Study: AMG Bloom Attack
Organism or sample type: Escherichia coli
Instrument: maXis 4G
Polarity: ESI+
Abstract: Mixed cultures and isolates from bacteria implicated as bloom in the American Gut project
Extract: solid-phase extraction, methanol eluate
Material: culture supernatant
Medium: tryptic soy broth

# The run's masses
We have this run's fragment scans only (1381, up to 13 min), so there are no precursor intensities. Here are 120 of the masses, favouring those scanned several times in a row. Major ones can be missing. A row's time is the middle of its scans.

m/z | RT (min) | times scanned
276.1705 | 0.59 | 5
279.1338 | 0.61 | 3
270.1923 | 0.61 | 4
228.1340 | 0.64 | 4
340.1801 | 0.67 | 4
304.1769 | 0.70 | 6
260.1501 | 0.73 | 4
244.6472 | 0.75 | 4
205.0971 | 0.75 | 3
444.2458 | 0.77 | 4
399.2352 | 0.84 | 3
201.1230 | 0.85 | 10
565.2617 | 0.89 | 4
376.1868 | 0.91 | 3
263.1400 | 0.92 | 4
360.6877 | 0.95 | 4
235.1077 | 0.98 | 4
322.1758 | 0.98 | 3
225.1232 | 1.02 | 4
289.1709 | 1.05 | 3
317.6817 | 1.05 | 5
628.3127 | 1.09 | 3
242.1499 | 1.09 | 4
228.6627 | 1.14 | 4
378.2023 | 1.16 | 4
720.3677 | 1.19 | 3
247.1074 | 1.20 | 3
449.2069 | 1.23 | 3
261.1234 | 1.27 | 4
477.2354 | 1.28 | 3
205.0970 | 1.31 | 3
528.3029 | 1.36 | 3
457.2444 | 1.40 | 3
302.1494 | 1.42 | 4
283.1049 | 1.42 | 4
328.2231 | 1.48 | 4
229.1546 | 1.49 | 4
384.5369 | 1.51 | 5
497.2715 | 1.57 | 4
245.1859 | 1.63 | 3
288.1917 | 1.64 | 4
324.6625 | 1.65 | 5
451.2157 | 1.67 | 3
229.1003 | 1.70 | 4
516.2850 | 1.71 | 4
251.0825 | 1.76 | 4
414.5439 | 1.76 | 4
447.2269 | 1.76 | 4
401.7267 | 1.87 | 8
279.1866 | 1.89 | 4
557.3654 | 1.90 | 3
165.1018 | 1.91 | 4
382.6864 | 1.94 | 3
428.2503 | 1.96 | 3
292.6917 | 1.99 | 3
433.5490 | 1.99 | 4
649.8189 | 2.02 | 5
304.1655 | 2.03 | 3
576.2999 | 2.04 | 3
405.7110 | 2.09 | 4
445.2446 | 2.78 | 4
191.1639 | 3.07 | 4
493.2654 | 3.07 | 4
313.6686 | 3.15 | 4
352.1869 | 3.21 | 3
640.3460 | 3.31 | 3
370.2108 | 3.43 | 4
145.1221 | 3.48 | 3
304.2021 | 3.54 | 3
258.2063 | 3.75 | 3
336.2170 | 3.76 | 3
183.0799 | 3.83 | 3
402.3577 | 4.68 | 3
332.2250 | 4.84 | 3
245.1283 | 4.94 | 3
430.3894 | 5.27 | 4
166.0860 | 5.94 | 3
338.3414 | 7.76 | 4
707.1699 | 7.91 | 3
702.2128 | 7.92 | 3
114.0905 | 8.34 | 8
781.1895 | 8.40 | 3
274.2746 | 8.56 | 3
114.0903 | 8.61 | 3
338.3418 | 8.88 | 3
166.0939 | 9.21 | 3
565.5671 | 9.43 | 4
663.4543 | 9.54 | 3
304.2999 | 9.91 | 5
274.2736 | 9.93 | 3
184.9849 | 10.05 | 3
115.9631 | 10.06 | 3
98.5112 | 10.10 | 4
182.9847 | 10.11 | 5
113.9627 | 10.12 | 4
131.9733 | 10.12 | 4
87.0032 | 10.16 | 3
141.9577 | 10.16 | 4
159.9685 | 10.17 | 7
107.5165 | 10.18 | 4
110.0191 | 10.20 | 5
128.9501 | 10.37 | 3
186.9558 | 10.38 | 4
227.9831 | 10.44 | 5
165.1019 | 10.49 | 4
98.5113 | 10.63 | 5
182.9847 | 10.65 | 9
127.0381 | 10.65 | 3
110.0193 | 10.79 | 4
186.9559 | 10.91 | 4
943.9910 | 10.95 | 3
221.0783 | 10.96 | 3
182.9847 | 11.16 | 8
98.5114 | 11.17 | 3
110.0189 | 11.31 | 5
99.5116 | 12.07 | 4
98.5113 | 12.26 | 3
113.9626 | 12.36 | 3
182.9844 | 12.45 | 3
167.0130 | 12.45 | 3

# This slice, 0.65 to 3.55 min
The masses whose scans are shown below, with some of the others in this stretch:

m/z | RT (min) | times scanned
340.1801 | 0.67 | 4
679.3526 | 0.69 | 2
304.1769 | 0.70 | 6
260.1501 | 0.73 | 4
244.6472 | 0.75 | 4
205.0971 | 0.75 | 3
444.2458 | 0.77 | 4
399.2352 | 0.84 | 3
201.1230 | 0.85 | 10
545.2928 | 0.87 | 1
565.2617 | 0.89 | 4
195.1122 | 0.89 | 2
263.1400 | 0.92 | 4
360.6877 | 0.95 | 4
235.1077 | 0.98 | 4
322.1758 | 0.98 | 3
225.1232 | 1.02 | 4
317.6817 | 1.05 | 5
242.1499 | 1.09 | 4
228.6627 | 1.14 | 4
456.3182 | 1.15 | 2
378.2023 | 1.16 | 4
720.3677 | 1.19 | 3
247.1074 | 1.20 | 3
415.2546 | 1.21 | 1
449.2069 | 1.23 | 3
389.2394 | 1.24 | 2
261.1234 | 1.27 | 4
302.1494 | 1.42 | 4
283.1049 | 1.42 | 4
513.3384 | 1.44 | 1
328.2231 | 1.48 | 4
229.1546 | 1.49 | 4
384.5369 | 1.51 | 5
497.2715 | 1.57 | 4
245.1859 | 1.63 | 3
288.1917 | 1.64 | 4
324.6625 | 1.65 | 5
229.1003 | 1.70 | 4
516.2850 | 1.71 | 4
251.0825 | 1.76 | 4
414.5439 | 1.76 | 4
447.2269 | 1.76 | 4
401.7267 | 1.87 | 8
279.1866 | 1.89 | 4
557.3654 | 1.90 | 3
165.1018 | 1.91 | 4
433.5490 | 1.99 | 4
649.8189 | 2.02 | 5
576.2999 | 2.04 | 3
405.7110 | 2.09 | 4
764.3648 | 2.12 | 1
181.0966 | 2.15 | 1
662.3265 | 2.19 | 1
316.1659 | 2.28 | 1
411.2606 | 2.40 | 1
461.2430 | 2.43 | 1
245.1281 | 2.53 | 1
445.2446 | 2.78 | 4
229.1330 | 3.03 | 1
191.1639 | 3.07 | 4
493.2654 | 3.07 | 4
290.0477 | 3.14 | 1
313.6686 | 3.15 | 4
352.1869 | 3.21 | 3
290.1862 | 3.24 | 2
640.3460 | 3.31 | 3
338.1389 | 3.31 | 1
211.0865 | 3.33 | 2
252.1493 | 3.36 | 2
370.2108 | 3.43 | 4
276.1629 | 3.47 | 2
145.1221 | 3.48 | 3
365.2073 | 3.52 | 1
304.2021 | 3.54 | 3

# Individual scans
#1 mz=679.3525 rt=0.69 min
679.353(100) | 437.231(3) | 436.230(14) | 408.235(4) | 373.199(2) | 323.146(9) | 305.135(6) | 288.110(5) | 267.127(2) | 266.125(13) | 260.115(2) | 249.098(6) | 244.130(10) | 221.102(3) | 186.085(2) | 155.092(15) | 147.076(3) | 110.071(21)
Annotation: Likely formula C29H46N10O9 ([M+H]+, ion C29H47N10O9+). Likely class: Polypeptides.
Peaks: 679.353 C29H47N10O9+ (precursor); 155.092 C6H11N4O+; 147.076 C5H11N2O3+; 110.071 C5H8N3+

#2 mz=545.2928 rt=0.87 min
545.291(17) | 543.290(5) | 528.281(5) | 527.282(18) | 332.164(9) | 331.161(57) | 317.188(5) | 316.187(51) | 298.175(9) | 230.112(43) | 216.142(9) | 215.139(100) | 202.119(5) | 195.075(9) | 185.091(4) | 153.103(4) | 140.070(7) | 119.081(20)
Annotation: Likely formula C23H40N6O9 ([M+H]+, ion C23H41N6O9+). Likely class: Carboxylic acids and derivatives.
Candidates for C23H40N6O9 [M+H]+, with the chance of each: CC(C)C(NC(=O)C1CCCN1C(=O)C(NC(=O)C(CCC(N)=O)NC(=O)C(N)C(C)O)C(C)O)C(=O)O (in silico) 0.22; other 0.78
Peaks: 545.291 C23H41N6O9+ (precursor); 527.282 C23H39N6O8+ (H2O lost); 331.161 C13H23N4O6+; 298.175 C14H24N3O4+; 230.112 C9H16N3O4+; 215.139 C10H19N2O3+; 195.075 C9H11N2O3+; 185.091 C8H13N2O3+; 140.070 C7H10NO2+; 119.081 C4H11N2O2+

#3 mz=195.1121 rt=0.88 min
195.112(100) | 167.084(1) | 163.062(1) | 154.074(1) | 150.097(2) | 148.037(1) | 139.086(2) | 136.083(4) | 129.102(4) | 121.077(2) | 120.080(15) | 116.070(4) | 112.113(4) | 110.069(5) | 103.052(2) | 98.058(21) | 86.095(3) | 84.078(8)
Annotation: Ion formula C10H15N2O2+; adduct and structure open.
Peaks: 195.112 C10H15N2O2+ (precursor); 139.086 C7H11N2O+ (C3H4O lost); 129.102 C6H13N2O+ (C4H2O lost); 121.077 C7H9N2+ (C3H6O2 lost); 120.080 C8H10N+ (C2H5NO2 lost); 116.070 C5H10NO2+ (C5H5N lost); 112.113 C7H14N+ (C3HNO2 lost); 103.052 C8H7+ (C2H8N2O2 lost); 98.058 C5H8NO+ (C5H7NO lost); 86.095 C5H12N+

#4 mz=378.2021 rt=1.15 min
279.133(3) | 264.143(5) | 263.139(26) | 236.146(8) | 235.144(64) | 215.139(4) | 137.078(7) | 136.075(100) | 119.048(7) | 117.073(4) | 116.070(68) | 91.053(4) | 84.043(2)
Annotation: Ion formula C19H28N3O5+; adduct and structure open. Likely class: Carboxylic acids and derivatives.
Peaks: 263.139 C14H19N2O3+; 235.144 C13H19N2O2+; 136.075 C8H10NO+; 119.048 C8H7O+; 116.070 C5H10NO2+

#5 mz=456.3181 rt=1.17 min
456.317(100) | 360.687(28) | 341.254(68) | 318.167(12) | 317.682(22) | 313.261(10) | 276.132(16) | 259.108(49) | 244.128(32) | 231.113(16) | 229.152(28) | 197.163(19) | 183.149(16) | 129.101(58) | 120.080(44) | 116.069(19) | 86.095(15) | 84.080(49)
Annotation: Likely formula C22H41N5O5 ([M+H]+, ion C22H42N5O5+).
Candidates for C22H41N5O5 [M+H]+, with the chance of each: CC(C)CC(NC(=O)C(NC(=O)C(N)CCCCN)C(C)C)C(=O)N1CCCC1C(=O)O (in silico) 0.09; CCC(C)C(NC(=O)C(NC(=O)C(N)CCCCN)C(C)C)C(=O)N1CCCC1C(=O)O (in silico) 0.03; other 0.88
Peaks: 456.317 C22H42N5O5+ (precursor); 341.254 C17H33N4O3+; 313.261 C21H33N2+; 244.128 C10H18N3O4+; 231.113 C13H15N2O2+; 229.152 C11H21N2O3+; 197.163 C11H21N2O+; 183.149 C10H19N2O+; 129.101 C6H13N2O+; 120.080 C8H10N+; 116.069 C5H10NO2+; 86.095 C5H12N+; 84.080 C5H10N+

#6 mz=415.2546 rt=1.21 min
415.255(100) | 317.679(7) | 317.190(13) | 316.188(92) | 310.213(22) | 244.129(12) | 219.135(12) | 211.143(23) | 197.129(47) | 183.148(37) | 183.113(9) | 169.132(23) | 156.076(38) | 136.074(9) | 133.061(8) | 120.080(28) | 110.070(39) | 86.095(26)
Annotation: Likely formula C19H34N4O6 ([M+H]+, ion C19H35N4O6+). Likely class: Polypeptides.
Candidates for C19H34N4O6 [M+H]+, with the chance of each: CC(C)CC(NC(=O)C1CCCN1C(=O)C(N)C(C)C)C(=O)NC(CO)C(=O)O (in silico) 0.06; CCC(C)C(NC(=O)C1CCCN1C(=O)C(N)C(C)C)C(=O)NC(CO)C(=O)O (in silico) 0.04; other 0.90
Peaks: 415.255 C19H35N4O6+ (precursor); 310.213 C16H28N3O3+; 211.143 C11H19N2O2+; 197.129 C10H17N2O2+; 183.148 C10H19N2O+; 183.113 C9H15N2O2+; 169.132 C9H17N2O+; 156.076 C6H10N3O2+; 136.074 C8H10NO+; 133.061 C4H9N2O3+; 120.080 C8H10N+; 110.070 C5H8N3+; 86.095 C5H12N+

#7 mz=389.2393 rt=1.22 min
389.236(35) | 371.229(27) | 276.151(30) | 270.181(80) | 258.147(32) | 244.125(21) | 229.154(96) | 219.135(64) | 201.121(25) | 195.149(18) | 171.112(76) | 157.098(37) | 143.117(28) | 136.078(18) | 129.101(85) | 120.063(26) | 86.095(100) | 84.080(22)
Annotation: Likely formula C17H32N4O6 ([M+H]+, ion C17H33N4O6+). Likely class: Polypeptides.
Peaks: 389.236 C17H33N4O6+ (precursor); 371.229 C17H31N4O5+ (H2O lost); 276.151 C11H22N3O5+; 270.181 C13H24N3O3+; 258.147 C16H20NO2+; 229.154 C11H21N2O3+; 219.135 C14H19O2+; 201.121 C9H17N2O3+; 195.149 C11H19N2O+; 171.112 C8H15N2O2+; 157.098 C7H13N2O2+; 143.117 C7H15N2O+; 129.101 C6H13N2O+; 86.095 C5H12N+; 84.080 C5H10N+

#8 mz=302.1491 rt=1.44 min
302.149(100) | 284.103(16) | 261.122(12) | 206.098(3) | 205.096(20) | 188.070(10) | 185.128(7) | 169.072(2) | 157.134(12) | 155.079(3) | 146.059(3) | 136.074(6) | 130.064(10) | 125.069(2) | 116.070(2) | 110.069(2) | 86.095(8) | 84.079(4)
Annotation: Ion formula C16H20N3O3+; adduct and structure open. Likely class: Carboxylic acids and derivatives.
Peaks: 302.149 C16H20N3O3+ (precursor); 261.122 C14H17N2O3+ (C2H3N lost); 205.096 C11H13N2O2+ (C5H7NO lost); 188.070 C11H10NO2+; 155.079 C7H11N2O2+; 146.059 C9H8NO+; 136.074 C8H10NO+; 130.064 C9H8N+; 125.069 C6H9N2O+; 116.070 C5H10NO2+; 110.069 C5H8N3+; 86.095 C5H12N+; 84.079 C5H10N+

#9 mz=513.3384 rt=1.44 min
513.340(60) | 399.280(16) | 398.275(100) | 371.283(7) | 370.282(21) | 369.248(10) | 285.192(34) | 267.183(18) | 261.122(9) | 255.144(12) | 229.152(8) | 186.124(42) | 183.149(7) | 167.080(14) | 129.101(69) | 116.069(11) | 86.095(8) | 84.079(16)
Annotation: Likely formula C24H44N6O6 ([M+H]+, ion C24H45N6O6+). Likely class: Polypeptides.
Peaks: 513.340 C24H45N6O6+ (precursor); 398.275 C19H36N5O4+; 285.192 C13H25N4O3+; 261.122 C14H17N2O3+; 255.144 C11H19N4O3+; 229.152 C11H21N2O3+; 183.149 C10H19N2O+; 167.080 C8H11N2O2+; 129.101 C6H13N2O+; 116.069 C5H10NO2+; 86.095 C5H12N+; 84.079 C5H10N+

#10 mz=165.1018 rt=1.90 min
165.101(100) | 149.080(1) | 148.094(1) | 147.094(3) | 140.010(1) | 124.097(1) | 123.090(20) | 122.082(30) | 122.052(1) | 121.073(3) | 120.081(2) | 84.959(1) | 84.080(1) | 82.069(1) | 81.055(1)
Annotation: Likely formula C9H12N2O ([M+H]+, ion C9H13N2O+). Likely class: Diazines.
Peaks: 165.101 C9H13N2O+ (precursor); 123.090 C7H11N2+ (C2H2O lost); 120.081 C8H10N+ (CH3NO lost)

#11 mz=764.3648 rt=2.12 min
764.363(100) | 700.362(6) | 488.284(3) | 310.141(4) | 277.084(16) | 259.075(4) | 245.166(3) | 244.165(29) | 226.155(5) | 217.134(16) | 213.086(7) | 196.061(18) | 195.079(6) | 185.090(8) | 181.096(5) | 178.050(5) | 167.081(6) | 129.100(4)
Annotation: Likely formula C35H53N7O10S ([M+H]+, ion C35H54N7O10S+). Likely class: Polypeptides.
Candidates for C35H53N7O10S [M+H]+, with the chance of each: CS(=O)CCC(NC(=O)C(N)CCC(=O)O)C(=O)N1CCCC1C(=O)NC(Cc1ccccc1)C(=O)N1CCCC1C(=O)NC(CCCCN)C(=O)O (in silico) 0.23; other 0.77
Peaks: 244.165 C11H22N3O3+; 226.155 C11H20N3O2+; 185.090 C8H13N2O3+; 181.096 C9H13N2O2+; 167.081 C8H11N2O2+

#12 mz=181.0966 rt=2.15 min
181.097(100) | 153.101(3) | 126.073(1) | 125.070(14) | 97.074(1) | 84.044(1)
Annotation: Ion formula C9H13N2O2+; adduct and structure open.
Peaks: 181.097 C9H13N2O2+ (precursor); 153.101 C8H13N2O+ (CO lost); 125.070 C6H9N2O+ (C3H4O lost); 84.044 C4H6NO+ (C5H7NO lost)

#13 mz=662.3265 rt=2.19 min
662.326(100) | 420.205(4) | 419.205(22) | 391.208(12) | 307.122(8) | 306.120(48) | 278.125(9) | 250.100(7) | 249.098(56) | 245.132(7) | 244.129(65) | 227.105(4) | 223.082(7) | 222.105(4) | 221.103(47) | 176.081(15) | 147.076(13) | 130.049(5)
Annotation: Likely formula C29H43N9O9 ([M+H]+, ion C29H44N9O9+). Likely class: Polypeptides.
Candidates for C29H43N9O9 [M+H]+, with the chance of each: CC(C)CC(NC(=O)CNC(=O)C(Cc1cnc[nH]1)NC(=O)C1CCC(=O)N1)C(=O)N1CCCC1C(=O)NC(CCC(N)=O)C(=O)O (in silico) 0.12; CCC(C)C(NC(=O)CNC(=O)C(Cc1cnc[nH]1)NC(=O)C1CCC(=O)N1)C(=O)N1CCCC1C(=O)NC(CCC(N)=O)C(=O)O (in silico) 0.09; other 0.79
Peaks: 662.326 C29H44N9O9+ (precursor); 223.082 C9H11N4O3+; 221.103 C10H13N4O2+; 176.081 C9H10N3O+; 147.076 C5H11N2O3+; 130.049 C5H8NO3+

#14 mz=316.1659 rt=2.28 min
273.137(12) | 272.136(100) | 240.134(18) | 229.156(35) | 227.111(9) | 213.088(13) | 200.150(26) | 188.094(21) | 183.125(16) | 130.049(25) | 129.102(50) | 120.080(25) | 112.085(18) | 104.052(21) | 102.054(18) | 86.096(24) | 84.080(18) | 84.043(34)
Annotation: Formula only (level 4): C17H21N3O3, [M+H]+.
Peaks: 272.136 C15H18N3O2+ (C2H4O lost); 240.134 C11H18N3O3+ (C6H4 lost); 130.049 C5H8NO3+; 129.102 C6H13N2O+; 120.080 C8H10N+; 112.085 C5H10N3+; 102.054 C4H8NO2+; 86.096 C5H12N+; 84.080 C5H10N+; 84.043 C4H6NO+

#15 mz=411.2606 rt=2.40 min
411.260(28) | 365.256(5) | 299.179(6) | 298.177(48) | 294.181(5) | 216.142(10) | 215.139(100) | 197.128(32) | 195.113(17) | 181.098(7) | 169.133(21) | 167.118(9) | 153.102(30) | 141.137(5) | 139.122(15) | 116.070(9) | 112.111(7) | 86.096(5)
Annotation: Likely formula C20H34N4O5 ([M+H]+, ion C20H35N4O5+).
Peaks: 411.260 C20H35N4O5+ (precursor); 365.256 C19H33N4O3+ (CH2O2 lost); 294.181 C15H24N3O3+; 215.139 C10H19N2O3+; 197.128 C10H17N2O2+; 195.113 C10H15N2O2+; 181.098 C9H13N2O2+; 169.133 C9H17N2O+; 167.118 C9H15N2O+; 153.102 C8H13N2O+; 141.137 C8H17N2+; 139.122 C8H15N2+; 116.070 C5H10NO2+; 112.111 C7H14N+; 86.096 C5H12N+

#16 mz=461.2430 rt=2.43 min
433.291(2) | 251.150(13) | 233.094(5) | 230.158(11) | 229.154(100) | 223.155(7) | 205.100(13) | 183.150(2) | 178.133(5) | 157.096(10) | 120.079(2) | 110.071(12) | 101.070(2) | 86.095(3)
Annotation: Ion formula C20H37N4O6S+; adduct and structure open. Likely class: Carboxylic acids and derivatives.
Peaks: 229.154 C11H21N2O3+; 178.133 C10H16N3+; 157.096 C7H13N2O2+; 110.071 C5H8N3+

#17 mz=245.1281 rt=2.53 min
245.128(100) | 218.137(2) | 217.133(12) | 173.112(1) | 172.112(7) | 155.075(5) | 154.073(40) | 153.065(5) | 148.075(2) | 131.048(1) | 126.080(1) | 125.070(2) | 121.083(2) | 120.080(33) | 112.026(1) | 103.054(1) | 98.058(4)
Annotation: Ion formula C14H17N2O2+; adduct and structure open. Likely class: Carboxylic acids and derivatives.
Peaks: 245.128 C14H17N2O2+ (precursor); 217.133 C13H17N2O+ (CO lost); 172.112 C12H14N+ (C2H3NO2 lost); 153.065 C7H9N2O2+ (C7H8 lost); 148.075 C9H10NO+ (C5H7NO lost); 125.070 C6H9N2O+; 120.080 C8H10N+; 98.058 C5H8NO+

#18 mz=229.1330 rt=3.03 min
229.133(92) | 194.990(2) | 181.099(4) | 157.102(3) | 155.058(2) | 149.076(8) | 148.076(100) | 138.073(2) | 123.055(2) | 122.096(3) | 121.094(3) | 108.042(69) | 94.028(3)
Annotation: Likely formula C14H16N2O ([M+H]+, ion C14H17N2O+).
Peaks: 229.133 C14H17N2O+ (precursor); 148.076 C9H10NO+ (C5H7N lost); 108.042 C6H6NO+

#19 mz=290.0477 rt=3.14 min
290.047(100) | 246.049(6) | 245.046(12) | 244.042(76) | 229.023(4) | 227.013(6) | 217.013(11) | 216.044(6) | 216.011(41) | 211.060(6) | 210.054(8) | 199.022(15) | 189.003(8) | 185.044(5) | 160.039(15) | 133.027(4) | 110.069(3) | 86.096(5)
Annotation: Likely formula C14H11NO4S ([M+H]+, ion C14H12NO4S+). Likely class: Naphthalenes.
Candidates for C14H11NO4S [M+H]+, with the chance of each: O=C1C2=C(SCCC(C(=O)O)N2)C(=O)c2ccccc21 (in silico) 0.20; other 0.80
Peaks: 290.047 C14H12NO4S+ (precursor); 244.042 C13H10NO2S+ (CH2O2 lost); 227.013 C13H7O2S+ (CH5NO2 lost); 216.011 C11H6NO2S+ (C3H6O2 lost); 210.054 C13H8NO2+ (CH4O2S lost); 199.022 C12H7OS+ (C2H5NO3 lost); 160.039 C9H6NO2+; 133.027 C8H5O2+

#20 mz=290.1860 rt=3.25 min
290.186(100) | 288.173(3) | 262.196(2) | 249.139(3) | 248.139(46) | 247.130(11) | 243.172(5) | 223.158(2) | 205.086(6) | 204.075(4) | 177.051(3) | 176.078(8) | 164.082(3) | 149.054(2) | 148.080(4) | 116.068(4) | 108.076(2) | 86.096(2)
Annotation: Ion formula C16H24N3O2+; adduct and structure open.
Peaks: 290.186 C16H24N3O2+ (precursor); 248.139 C13H18N3O2+ (C3H6 lost); 204.075 C10H10N3O2+ (C6H14 lost); 86.096 C5H12N+

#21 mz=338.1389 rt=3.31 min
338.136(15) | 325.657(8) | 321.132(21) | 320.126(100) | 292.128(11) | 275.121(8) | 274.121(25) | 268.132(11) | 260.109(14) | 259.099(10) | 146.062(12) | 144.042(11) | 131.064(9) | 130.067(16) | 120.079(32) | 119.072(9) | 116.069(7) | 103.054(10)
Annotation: Ion formula C20H20NO4+; adduct and structure open.
Peaks: 338.136 C20H20NO4+ (precursor); 320.126 C20H18NO3+ (H2O lost); 292.128 C19H18NO2+ (CH2O2 lost); 274.121 C19H16NO+ (CH2O2 + H2O lost); 268.132 C17H18NO2+ (C3H2O2 lost); 144.042 C9H6NO+; 120.079 C8H10N+; 116.069 C5H10NO2+; 103.054 C8H7+

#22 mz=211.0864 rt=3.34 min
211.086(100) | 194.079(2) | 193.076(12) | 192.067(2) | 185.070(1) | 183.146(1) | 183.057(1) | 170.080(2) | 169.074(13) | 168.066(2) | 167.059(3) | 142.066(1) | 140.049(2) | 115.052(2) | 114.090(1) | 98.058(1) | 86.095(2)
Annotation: Ion formula C13H11N2O+; adduct and structure open. Likely class: Harmala alkaloids.
Peaks: 211.086 C13H11N2O+ (precursor); 193.076 C13H9N2+ (H2O lost); 185.070 C11H9N2O+ (C2H2 lost); 169.074 C11H9N2+ (C2H2O lost); 167.059 C11H7N2+ (C2H4O lost); 142.066 C10H8N+ (C3H3NO lost); 140.049 C10H6N+ (C3H5NO lost); 115.052 C9H7+ (C4H4N2O lost)

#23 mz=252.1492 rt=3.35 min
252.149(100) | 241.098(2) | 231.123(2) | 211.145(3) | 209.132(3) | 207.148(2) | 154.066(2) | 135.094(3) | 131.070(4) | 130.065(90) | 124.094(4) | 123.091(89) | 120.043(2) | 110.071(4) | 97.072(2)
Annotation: Likely formula C16H17N3 ([M+H]+, ion C16H18N3+). Likely class: Indoles and derivatives.
Peaks: 252.149 C16H18N3+ (precursor); 130.065 C9H8N+; 123.091 C7H11N2+; 110.071 C5H8N3+

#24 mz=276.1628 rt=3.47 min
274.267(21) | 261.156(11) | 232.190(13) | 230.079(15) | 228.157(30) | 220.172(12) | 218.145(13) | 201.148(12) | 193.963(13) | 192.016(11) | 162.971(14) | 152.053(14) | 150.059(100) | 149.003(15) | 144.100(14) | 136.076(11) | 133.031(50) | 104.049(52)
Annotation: [M+H]+ of C13H25NO3S, probably Met-C8:0, CCCCCCCC(=O)NC(CCSC)C(=O)O. Likely class: Carboxylic acids and derivatives.
Candidates for C13H25NO3S [M+H]+, with the chance of each: Met-C8:0, CCCCCCCC(=O)NC(CCSC)C(=O)O 0.82; other 0.18
Peaks: 232.190 C12H26NO3+ (CS lost); 228.157 C12H22NO3+ (CH4S lost); 220.172 C11H26NOS+ (C2O2 lost); 201.148 C11H21O3+ (C2H5NS lost); 150.059 C5H12NO2S+; 144.100 C7H14NO2+; 136.076 C8H10NO+; 133.031 C5H9O2S+; 104.049 C7H6N+

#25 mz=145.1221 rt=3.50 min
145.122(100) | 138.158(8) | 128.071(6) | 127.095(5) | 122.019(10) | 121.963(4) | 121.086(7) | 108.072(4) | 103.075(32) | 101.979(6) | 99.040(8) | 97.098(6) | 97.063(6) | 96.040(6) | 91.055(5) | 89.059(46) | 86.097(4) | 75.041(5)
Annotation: Likely formula C8H16O2 ([M+H]+, ion C8H17O2+).
Candidates for C8H16O2 [M+H]+, with the chance of each: octanoate, CCCCCCCC(=O)O 0.32; Hexyl acetate, CCCCCCOC(C)=O 0.16; Methyl heptanoate, CCCCCCC(=O)OC 0.12; Isobutyl butyrate, CCCC(=O)OCC(C)C 0.07; other 0.33
Peaks: 145.122 C8H17O2+ (precursor); 103.075 C5H11O2+ (C3H6 lost); 97.063 C6H9O+

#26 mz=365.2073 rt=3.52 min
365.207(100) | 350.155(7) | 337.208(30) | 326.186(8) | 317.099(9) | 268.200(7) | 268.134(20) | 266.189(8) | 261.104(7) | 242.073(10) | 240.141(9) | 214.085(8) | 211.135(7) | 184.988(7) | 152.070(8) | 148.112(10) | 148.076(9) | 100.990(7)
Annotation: Tentative composition C17H30N2NaO5+. This ion alone may not settle the call.

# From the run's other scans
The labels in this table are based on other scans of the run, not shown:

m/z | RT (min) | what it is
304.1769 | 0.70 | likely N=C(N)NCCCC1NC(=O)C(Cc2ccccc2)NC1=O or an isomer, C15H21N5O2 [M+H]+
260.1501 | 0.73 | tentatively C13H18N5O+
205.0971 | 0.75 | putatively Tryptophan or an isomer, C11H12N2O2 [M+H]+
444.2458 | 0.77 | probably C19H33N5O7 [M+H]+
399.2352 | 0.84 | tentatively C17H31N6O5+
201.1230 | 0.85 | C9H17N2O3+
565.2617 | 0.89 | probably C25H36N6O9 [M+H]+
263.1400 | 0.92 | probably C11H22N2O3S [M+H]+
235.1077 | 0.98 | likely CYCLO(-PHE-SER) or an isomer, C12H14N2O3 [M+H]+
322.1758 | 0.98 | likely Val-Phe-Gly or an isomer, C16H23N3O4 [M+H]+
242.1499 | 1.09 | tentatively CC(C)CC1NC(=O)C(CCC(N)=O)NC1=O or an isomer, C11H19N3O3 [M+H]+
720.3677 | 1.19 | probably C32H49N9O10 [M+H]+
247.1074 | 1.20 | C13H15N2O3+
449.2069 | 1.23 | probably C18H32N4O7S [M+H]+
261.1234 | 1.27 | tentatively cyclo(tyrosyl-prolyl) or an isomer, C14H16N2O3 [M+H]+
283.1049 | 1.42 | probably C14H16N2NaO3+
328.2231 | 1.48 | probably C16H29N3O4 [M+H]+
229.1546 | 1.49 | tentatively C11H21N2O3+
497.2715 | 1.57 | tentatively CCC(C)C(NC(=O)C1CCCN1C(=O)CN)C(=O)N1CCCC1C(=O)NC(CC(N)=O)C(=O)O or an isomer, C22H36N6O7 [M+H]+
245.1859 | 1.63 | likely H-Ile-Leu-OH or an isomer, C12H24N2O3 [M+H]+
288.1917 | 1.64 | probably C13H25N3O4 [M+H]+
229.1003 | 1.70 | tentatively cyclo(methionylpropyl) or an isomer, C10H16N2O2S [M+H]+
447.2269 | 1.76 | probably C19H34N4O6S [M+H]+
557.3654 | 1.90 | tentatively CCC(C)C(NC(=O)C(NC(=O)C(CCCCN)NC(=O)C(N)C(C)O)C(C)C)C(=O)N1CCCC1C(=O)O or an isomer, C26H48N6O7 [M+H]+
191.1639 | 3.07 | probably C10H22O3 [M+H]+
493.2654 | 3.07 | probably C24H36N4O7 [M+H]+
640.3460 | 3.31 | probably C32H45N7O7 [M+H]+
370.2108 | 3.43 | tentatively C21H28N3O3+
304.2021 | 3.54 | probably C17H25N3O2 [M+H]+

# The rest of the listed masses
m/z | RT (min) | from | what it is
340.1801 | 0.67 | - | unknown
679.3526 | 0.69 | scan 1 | probably C29H46N10O9 [M+H]+
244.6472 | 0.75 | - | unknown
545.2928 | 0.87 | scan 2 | probably C23H40N6O9 [M+H]+
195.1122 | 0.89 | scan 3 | C10H15N2O2+
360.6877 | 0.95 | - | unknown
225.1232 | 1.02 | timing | probably [M+H-NH3]+ of the molecule that gives 242.1499 (tentatively CC(C)CC1NC(=O)C(CCC(N)=O)NC1=O or an isomer)
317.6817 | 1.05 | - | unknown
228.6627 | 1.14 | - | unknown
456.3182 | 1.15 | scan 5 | probably C22H41N5O5 [M+H]+
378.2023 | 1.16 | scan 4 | C19H28N3O5+
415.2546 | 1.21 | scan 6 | probably C19H34N4O6 [M+H]+
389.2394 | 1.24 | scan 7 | probably C17H32N4O6 [M+H]+
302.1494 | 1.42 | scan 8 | C16H20N3O3+
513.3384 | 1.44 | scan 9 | probably C24H44N6O6 [M+H]+
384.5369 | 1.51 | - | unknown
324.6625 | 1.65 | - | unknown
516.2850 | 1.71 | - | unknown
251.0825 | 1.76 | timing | probably [M+Na]+ of the molecule that gives 229.1003 (tentatively cyclo(methionylpropyl) or an isomer)
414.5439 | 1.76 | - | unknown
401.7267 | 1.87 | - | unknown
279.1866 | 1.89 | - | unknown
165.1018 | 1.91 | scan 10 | probably C9H12N2O [M+H]+
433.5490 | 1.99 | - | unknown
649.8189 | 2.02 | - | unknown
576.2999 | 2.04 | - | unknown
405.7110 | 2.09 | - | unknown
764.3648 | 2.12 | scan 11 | probably C35H53N7O10S [M+H]+
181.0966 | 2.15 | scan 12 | C9H13N2O2+
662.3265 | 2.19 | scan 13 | probably C29H43N9O9 [M+H]+
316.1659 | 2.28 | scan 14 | probably C17H21N3O3 [M+H]+
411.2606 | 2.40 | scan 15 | probably C20H34N4O5 [M+H]+
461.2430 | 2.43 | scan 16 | C20H37N4O6S+
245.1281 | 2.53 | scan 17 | C14H17N2O2+
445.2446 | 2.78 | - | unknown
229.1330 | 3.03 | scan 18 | probably C14H16N2O [M+H]+
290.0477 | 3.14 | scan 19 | probably C14H11NO4S [M+H]+
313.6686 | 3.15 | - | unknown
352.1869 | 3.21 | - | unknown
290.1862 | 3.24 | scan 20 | C16H24N3O2+
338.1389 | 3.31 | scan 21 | C20H20NO4+
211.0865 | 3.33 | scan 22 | C13H11N2O+
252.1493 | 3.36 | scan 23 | probably C16H17N3 [M+H]+
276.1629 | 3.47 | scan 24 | likely Met-C8:0, C13H25NO3S [M+H]+
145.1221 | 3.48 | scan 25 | probably C8H16O2 [M+H]+
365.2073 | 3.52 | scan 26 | tentatively C17H30N2NaO5+

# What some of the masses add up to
- At 1.09 min, 2 masses probably come from one molecule, tentatively CC(C)CC1NC(=O)C(CCC(N)=O)NC1=O or an isomer (C11H19N3O3): 242.1499 [M+H]+ and 225.1232 [M+H-NH3]+.
- At 1.70 min, 2 masses probably come from one molecule, tentatively cyclo(methionylpropyl) or an isomer (C10H16N2O2S): 229.1003 [M+H]+ and 251.0825 [M+Na]+.